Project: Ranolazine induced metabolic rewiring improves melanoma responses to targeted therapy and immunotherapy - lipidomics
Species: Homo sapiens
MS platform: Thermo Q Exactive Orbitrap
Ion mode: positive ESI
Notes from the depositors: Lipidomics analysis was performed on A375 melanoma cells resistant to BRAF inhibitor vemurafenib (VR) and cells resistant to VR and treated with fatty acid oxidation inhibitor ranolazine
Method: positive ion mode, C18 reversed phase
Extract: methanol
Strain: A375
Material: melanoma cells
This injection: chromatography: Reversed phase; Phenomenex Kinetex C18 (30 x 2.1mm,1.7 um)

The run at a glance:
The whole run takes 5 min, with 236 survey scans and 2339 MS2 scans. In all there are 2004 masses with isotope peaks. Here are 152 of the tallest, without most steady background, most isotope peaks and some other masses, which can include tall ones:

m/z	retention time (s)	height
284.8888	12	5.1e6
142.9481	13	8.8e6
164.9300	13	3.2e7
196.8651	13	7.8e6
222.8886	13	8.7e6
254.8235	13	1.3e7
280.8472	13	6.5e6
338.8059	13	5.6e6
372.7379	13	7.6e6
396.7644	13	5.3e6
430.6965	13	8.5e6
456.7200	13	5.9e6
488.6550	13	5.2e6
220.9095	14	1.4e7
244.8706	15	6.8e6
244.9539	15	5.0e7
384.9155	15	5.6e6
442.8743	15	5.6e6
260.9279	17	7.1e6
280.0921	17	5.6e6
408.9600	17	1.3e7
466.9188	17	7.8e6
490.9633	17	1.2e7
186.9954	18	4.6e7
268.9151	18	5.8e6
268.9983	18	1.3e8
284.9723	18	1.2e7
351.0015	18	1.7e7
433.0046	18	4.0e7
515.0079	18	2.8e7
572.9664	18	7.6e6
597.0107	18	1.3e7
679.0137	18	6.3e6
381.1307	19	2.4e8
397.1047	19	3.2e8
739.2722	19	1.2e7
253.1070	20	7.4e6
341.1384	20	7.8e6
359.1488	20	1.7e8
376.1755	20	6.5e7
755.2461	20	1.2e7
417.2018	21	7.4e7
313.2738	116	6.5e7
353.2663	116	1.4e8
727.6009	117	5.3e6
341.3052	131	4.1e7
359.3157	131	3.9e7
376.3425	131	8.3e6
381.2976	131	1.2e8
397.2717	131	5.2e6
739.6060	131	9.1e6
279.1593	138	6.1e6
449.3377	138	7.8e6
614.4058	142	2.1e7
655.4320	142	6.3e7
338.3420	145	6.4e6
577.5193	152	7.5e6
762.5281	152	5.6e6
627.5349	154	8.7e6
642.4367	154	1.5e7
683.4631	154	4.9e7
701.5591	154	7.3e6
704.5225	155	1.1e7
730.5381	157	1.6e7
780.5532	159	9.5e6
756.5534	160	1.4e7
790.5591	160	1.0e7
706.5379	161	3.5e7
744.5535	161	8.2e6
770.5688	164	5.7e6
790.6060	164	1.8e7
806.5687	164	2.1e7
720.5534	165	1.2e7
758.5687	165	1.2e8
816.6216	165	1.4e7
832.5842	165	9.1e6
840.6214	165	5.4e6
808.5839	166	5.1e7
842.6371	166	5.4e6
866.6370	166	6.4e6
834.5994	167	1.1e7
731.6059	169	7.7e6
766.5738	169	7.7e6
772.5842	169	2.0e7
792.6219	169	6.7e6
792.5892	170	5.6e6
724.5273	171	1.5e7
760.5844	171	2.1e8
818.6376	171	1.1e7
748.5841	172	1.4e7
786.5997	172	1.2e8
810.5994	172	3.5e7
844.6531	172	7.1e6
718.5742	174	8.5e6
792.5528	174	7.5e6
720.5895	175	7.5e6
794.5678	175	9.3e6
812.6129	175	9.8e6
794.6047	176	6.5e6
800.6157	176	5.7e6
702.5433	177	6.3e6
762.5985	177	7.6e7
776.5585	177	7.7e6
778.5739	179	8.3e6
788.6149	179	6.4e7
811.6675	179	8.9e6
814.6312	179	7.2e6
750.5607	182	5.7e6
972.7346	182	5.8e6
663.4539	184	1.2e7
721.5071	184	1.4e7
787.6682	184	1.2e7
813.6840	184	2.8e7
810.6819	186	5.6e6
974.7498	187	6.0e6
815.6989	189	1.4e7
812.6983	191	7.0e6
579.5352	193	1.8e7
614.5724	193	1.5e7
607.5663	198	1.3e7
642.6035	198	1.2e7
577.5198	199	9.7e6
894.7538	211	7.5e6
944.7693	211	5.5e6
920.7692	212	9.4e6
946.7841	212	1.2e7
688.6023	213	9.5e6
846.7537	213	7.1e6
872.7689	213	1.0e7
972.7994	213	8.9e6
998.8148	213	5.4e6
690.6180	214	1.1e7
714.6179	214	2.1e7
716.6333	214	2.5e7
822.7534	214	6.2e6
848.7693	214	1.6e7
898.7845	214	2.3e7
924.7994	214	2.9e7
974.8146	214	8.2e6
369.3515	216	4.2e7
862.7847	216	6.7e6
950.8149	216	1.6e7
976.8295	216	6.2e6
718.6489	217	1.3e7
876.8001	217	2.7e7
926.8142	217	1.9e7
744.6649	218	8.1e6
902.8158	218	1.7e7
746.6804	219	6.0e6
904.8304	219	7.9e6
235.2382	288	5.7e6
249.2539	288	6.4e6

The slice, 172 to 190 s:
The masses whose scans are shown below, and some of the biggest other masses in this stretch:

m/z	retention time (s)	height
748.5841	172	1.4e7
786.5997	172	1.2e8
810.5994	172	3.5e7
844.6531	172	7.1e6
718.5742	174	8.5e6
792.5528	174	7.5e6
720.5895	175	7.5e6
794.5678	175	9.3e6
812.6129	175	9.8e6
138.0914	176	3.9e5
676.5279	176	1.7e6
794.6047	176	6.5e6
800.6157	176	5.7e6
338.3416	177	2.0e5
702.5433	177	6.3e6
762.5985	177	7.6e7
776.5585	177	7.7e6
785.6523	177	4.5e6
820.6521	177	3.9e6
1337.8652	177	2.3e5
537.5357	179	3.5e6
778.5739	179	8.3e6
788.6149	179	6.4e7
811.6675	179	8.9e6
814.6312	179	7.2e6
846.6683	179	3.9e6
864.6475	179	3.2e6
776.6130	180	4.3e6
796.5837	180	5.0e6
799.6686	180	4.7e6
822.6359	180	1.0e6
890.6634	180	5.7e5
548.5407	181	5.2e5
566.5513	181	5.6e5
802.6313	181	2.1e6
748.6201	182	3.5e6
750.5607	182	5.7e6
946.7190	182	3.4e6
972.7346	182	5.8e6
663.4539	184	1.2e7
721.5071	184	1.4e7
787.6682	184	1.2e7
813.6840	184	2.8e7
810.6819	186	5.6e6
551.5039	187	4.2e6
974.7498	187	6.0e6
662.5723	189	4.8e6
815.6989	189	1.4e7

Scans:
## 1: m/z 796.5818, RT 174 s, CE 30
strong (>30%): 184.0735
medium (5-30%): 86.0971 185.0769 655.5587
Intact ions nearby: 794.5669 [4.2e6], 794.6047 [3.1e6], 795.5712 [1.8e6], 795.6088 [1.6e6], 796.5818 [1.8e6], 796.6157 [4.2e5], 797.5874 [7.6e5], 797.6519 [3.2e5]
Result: Composition C45H83NO8P+; not identified further.
Fragment ions:
- 184.0735: C5H15NO4P+
- 86.0971: C5H12N+

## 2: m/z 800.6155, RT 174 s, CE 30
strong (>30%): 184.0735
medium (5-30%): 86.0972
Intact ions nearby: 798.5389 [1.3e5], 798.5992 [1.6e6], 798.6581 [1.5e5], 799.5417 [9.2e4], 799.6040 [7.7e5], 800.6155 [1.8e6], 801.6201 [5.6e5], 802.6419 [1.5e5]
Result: Composition C45H87NO8P+; not identified further.
Fragment ions:
- 184.0735: C5H15NO4P+
- 86.0972: C5H12N+

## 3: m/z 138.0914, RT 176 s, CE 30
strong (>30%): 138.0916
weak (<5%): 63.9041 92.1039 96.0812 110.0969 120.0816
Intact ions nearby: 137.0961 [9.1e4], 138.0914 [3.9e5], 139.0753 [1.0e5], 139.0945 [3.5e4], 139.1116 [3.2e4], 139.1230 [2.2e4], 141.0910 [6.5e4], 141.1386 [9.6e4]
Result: Composition C8H12NO+; not identified further.
Fragment ions:
- 138.0916: precursor
- 120.0816: C8H10N+ (H2O lost)
- 110.0969: C7H12N+ (CO lost)
- 96.0812: C6H10N+ (C2H2O lost)

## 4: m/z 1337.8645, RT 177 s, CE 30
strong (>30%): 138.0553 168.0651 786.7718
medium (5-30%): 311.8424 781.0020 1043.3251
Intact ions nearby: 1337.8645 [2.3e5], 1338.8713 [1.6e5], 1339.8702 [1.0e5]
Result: C68H125N2O23+; most likely C68H124N2O23 as [M+H]+. No structure assigned.

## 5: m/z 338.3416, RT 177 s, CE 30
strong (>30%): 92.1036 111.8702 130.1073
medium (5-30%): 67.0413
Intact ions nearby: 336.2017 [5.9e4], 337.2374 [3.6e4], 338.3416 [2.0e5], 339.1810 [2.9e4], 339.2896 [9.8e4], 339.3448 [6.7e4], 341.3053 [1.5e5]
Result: Ion formula probably C22H44NO+. A better scan would help confirm this. Much of the strong signal is not assigned to this ion.

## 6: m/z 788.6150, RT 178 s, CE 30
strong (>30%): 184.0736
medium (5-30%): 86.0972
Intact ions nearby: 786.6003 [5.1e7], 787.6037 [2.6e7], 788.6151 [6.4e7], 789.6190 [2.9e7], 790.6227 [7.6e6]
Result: Lipid: PC 36:1 (C44H86NO8P, [M+H]+).
Fragment ions:
- 184.0736: C5H15NO4P+
- 86.0972: C5H12N+

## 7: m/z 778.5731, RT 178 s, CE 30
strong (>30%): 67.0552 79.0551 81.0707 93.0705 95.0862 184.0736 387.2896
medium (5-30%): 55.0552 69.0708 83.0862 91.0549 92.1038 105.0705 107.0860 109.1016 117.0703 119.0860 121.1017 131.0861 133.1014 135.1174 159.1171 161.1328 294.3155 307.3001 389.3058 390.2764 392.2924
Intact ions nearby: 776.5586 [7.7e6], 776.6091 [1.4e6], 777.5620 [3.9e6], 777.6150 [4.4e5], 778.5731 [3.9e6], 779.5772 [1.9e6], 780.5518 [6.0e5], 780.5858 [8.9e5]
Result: Composition C45H81NO7P+; not identified further.
Fragment ions:
- 392.2924: C24H40O4+•
- 389.3058: C25H41O3+
- 387.2896: C25H39O3+
- 307.3001: C21H39O+
- 184.0736: C5H15NO4P+
- 161.1328: C12H17+
- 159.1171: C12H15+
- 135.1174: C10H15+
- 133.1014: C10H13+
- 131.0861: C10H11+
- 121.1017: C9H13+
- 119.0860: C9H11+
- 117.0703: C9H9+
- 109.1016: C8H13+
- 107.0860: C8H11+
- 105.0705: C8H9+
- 95.0862: C7H11+
- 93.0705: C7H9+
- 91.0549: C7H7+
- 83.0862: C6H11+
- 81.0707: C6H9+
- 79.0551: C6H7+
- 69.0708: C5H9+
- 67.0552: C5H7+
- 55.0552: C4H7+

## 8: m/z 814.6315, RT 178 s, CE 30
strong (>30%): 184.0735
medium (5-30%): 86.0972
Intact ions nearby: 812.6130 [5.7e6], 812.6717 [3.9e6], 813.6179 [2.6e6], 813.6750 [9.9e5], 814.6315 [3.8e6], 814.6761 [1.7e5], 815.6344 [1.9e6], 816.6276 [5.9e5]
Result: Lipid: PC 38:2 (C46H88NO8P, [M+H]+).
Fragment ions:
- 184.0735: C5H15NO4P+
- 86.0972: C5H12N+

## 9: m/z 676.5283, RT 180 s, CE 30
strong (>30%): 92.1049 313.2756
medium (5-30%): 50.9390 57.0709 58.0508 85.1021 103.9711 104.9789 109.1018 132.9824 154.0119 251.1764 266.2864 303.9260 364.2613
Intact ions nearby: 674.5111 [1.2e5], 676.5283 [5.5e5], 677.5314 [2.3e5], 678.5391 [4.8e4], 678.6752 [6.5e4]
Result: C37H75NO7P+; most likely C37H74NO7P as [M+H]+. No structure assigned. Likely class: Glycerophospholipids.
Fragment ions:
- 364.2613: C18H39NO4P+
- 313.2756: C19H37O3+
- 266.2864: C18H36N+
- 109.1018: C8H13+
- 85.1021: C6H13+
- 57.0709: C4H9+

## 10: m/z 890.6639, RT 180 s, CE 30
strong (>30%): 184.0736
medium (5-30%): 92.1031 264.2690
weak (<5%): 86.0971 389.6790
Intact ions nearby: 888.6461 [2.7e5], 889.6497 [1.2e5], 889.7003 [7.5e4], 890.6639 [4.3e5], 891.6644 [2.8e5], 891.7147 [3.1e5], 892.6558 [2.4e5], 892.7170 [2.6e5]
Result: phosphatidylcholine; PC 44:6; C52H92NO8P; [M+H]+. Sum composition; the individual chains are not resolved.
Fragment ions:
- 264.2690: C18H34N+
- 184.0736: C5H15NO4P+
- 86.0971: C5H12N+

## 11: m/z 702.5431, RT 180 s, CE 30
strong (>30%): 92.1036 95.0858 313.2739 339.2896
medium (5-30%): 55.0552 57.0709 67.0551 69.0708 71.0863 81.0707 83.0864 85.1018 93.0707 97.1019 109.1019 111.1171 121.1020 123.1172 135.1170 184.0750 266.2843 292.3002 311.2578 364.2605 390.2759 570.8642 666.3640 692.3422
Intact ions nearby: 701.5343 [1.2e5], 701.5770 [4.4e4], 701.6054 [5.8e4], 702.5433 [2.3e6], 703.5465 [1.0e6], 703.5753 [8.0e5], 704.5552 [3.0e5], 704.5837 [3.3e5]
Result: Composition C39H77NO7P+; not identified further.
Fragment ions:
- 339.2896: C21H39O3+
- 313.2739: C19H37O3+
- 292.3002: C20H38N+
- 266.2843: C18H36N+
- 184.0750: C5H15NO4P+
- 135.1170: C10H15+
- 123.1172: C9H15+
- 121.1020: C9H13+
- 111.1171: C8H15+
- 109.1019: C8H13+
- 97.1019: C7H13+
- 95.0858: C7H11+
- 93.0707: C7H9+
- 85.1018: C6H13+
- 83.0864: C6H11+
- 81.0707: C6H9+
- 71.0863: C5H11+
- 69.0708: C5H9+
- 67.0551: C5H7+
- 57.0709: C4H9+
- 55.0552: C4H7+

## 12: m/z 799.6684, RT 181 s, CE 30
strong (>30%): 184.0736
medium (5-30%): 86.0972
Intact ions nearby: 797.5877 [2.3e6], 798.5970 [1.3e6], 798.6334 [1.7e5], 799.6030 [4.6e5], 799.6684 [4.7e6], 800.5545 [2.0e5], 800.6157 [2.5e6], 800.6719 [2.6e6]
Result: [M+H]+ of SM 41:2;O2, C46H91N2O6P (rule-based lipid annotation).
Fragment ions:
- 184.0736: C5H15NO4P+
- 86.0972: C5H12N+

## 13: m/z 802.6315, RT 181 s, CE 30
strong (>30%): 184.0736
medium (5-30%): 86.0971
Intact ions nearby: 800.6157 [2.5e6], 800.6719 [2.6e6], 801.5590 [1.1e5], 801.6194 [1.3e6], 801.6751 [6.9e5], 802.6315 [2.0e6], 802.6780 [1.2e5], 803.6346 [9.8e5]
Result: PC 37:1, C45H88NO8P, [M+H]+; phosphatidylcholine by its class-specific fragments.
Fragment ions:
- 184.0736: C5H15NO4P+
- 86.0971: C5H12N+

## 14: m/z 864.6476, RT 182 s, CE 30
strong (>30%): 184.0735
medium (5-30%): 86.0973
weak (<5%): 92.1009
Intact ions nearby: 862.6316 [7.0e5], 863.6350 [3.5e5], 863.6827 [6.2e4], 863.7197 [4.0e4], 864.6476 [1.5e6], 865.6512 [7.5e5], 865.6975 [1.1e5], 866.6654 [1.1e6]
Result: Level 3: PC 42:5 | C50H90NO8P | [M+H]+.
Fragment ions:
- 184.0735: C5H15NO4P+
- 86.0973: C5H12N+

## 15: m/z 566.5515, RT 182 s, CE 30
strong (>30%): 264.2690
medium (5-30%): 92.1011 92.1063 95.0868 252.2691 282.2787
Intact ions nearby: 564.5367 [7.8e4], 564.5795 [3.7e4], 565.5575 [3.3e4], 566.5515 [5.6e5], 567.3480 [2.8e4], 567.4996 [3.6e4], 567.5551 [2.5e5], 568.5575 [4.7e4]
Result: Cer 18:1;O2/18:0, C36H71NO3, [M+H]+; ceramide by its class-specific fragments.
Fragment ions:
- 264.2690: C18H34N+
- 252.2691: C17H34N+
- 95.0868: C7H11+

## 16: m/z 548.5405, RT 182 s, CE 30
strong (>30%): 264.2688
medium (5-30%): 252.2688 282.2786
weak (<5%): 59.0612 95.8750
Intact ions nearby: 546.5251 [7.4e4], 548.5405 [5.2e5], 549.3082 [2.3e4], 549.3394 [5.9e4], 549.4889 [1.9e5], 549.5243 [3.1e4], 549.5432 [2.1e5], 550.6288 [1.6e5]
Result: Fragments are those of a ceramide. Mass fits Cer 18:1;O2/18:0, C36H71NO3, as [M+H-H2O]+. Double-bond positions are not determined.
Fragment ions:
- 264.2688: C18H34N+
- 252.2688: C17H34N+

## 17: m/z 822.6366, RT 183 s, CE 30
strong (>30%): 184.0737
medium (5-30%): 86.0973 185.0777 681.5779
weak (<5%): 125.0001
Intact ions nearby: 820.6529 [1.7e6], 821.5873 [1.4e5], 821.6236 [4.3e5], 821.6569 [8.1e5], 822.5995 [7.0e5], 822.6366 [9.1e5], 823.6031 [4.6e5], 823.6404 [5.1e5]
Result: [M+H]+ of PC O-40:5, C48H88NO7P (rule-based lipid annotation).
Fragment ions:
- 184.0737: C5H15NO4P+
- 125.0001: C2H6O4P+
- 86.0973: C5H12N+

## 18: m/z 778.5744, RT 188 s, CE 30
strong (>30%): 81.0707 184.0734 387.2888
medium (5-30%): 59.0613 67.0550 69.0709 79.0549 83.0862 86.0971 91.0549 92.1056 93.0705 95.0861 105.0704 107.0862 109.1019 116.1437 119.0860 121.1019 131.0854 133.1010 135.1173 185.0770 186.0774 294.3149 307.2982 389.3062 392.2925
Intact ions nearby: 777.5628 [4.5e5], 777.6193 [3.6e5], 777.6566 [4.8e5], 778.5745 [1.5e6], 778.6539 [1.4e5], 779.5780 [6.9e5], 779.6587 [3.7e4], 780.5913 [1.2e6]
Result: Composition C45H81NO7P+; not identified further. Likely class: Glycerophospholipids.
Fragment ions:
- 392.2925: C24H40O4+•
- 389.3062: C25H41O3+
- 184.0734: C5H15NO4P+
- 135.1173: C10H15+
- 133.1010: C10H13+
- 131.0854: C10H11+
- 121.1019: C9H13+
- 119.0860: C9H11+
- 116.1437: C7H18N+
- 109.1019: C8H13+
- 107.0862: C8H11+
- 105.0704: C8H9+
- 95.0861: C7H11+
- 93.0705: C7H9+
- 91.0549: C7H7+
- 86.0971: C5H12N+
- 83.0862: C6H11+
- 81.0707: C6H9+
- 79.0549: C6H7+
- 69.0709: C5H9+
- 67.0550: C5H7+

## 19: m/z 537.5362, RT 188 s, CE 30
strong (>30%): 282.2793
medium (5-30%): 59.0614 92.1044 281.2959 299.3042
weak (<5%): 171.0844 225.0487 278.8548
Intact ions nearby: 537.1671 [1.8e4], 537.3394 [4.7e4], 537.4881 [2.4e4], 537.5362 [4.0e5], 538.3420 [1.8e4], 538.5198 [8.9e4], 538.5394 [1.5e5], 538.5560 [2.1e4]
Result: [M+H]+ of C34H68N2O2; probably N-[2-(hexadecanoylamino)ethyl]hexadecanamide, CCCCCCCCCCCCCCCC(=O)NCCNC(=O)CCCCCCCCCCCCCCC or a near isomer. Likely class: Fatty Acyls.
Fragment ions:
- 282.2793: C18H36NO+
- 281.2959: C18H37N2+
- 59.0614: C2H7N2+

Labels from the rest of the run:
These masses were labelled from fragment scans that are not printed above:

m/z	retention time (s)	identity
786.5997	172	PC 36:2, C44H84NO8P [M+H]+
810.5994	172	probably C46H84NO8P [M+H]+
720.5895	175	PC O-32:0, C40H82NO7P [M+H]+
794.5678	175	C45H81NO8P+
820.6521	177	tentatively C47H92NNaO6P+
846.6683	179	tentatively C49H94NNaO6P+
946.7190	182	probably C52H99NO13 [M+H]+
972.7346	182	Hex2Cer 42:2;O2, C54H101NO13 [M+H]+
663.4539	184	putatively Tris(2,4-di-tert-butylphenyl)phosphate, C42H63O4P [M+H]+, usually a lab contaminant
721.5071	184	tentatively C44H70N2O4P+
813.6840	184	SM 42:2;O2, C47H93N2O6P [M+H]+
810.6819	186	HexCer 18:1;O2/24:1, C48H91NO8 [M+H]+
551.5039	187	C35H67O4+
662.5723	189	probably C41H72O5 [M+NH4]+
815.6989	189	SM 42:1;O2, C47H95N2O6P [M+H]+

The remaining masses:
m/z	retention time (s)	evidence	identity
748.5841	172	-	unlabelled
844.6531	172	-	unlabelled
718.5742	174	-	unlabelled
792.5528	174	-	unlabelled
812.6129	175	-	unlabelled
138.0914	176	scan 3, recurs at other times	C8H12NO+ (perhaps background, or a peak's tail)
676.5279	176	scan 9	probably C37H74NO7P [M+H]+
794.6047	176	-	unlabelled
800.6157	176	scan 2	C45H87NO8P+
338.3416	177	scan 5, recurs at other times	tentatively C22H44NO+ (the spectrum may be mixed) (perhaps background, or a peak's tail)
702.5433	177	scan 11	C39H77NO7P+
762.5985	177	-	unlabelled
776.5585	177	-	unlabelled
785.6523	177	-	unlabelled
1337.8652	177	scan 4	probably C68H124N2O23 [M+H]+
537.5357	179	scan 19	likely N-[2-(hexadecanoylamino)ethyl]hexadecanamide or an isomer, C34H68N2O2 [M+H]+, usually a lab contaminant
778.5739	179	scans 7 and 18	C45H81NO7P+
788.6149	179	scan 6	PC 36:1, C44H86NO8P [M+H]+
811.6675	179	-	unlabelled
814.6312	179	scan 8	PC 38:2, C46H88NO8P [M+H]+
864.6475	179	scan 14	PC 42:5, C50H90NO8P [M+H]+
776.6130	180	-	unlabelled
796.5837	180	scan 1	C45H83NO8P+
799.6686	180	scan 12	SM 41:2;O2, C46H91N2O6P [M+H]+
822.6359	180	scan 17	PC O-40:5, C48H88NO7P [M+H]+
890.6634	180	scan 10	PC 44:6, C52H92NO8P [M+H]+
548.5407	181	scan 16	Cer 18:1;O2/18:0, C36H71NO3 [M+H-H2O]+
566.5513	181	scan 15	Cer 18:1;O2/18:0, C36H71NO3 [M+H]+
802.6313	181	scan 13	PC 37:1, C45H88NO8P [M+H]+
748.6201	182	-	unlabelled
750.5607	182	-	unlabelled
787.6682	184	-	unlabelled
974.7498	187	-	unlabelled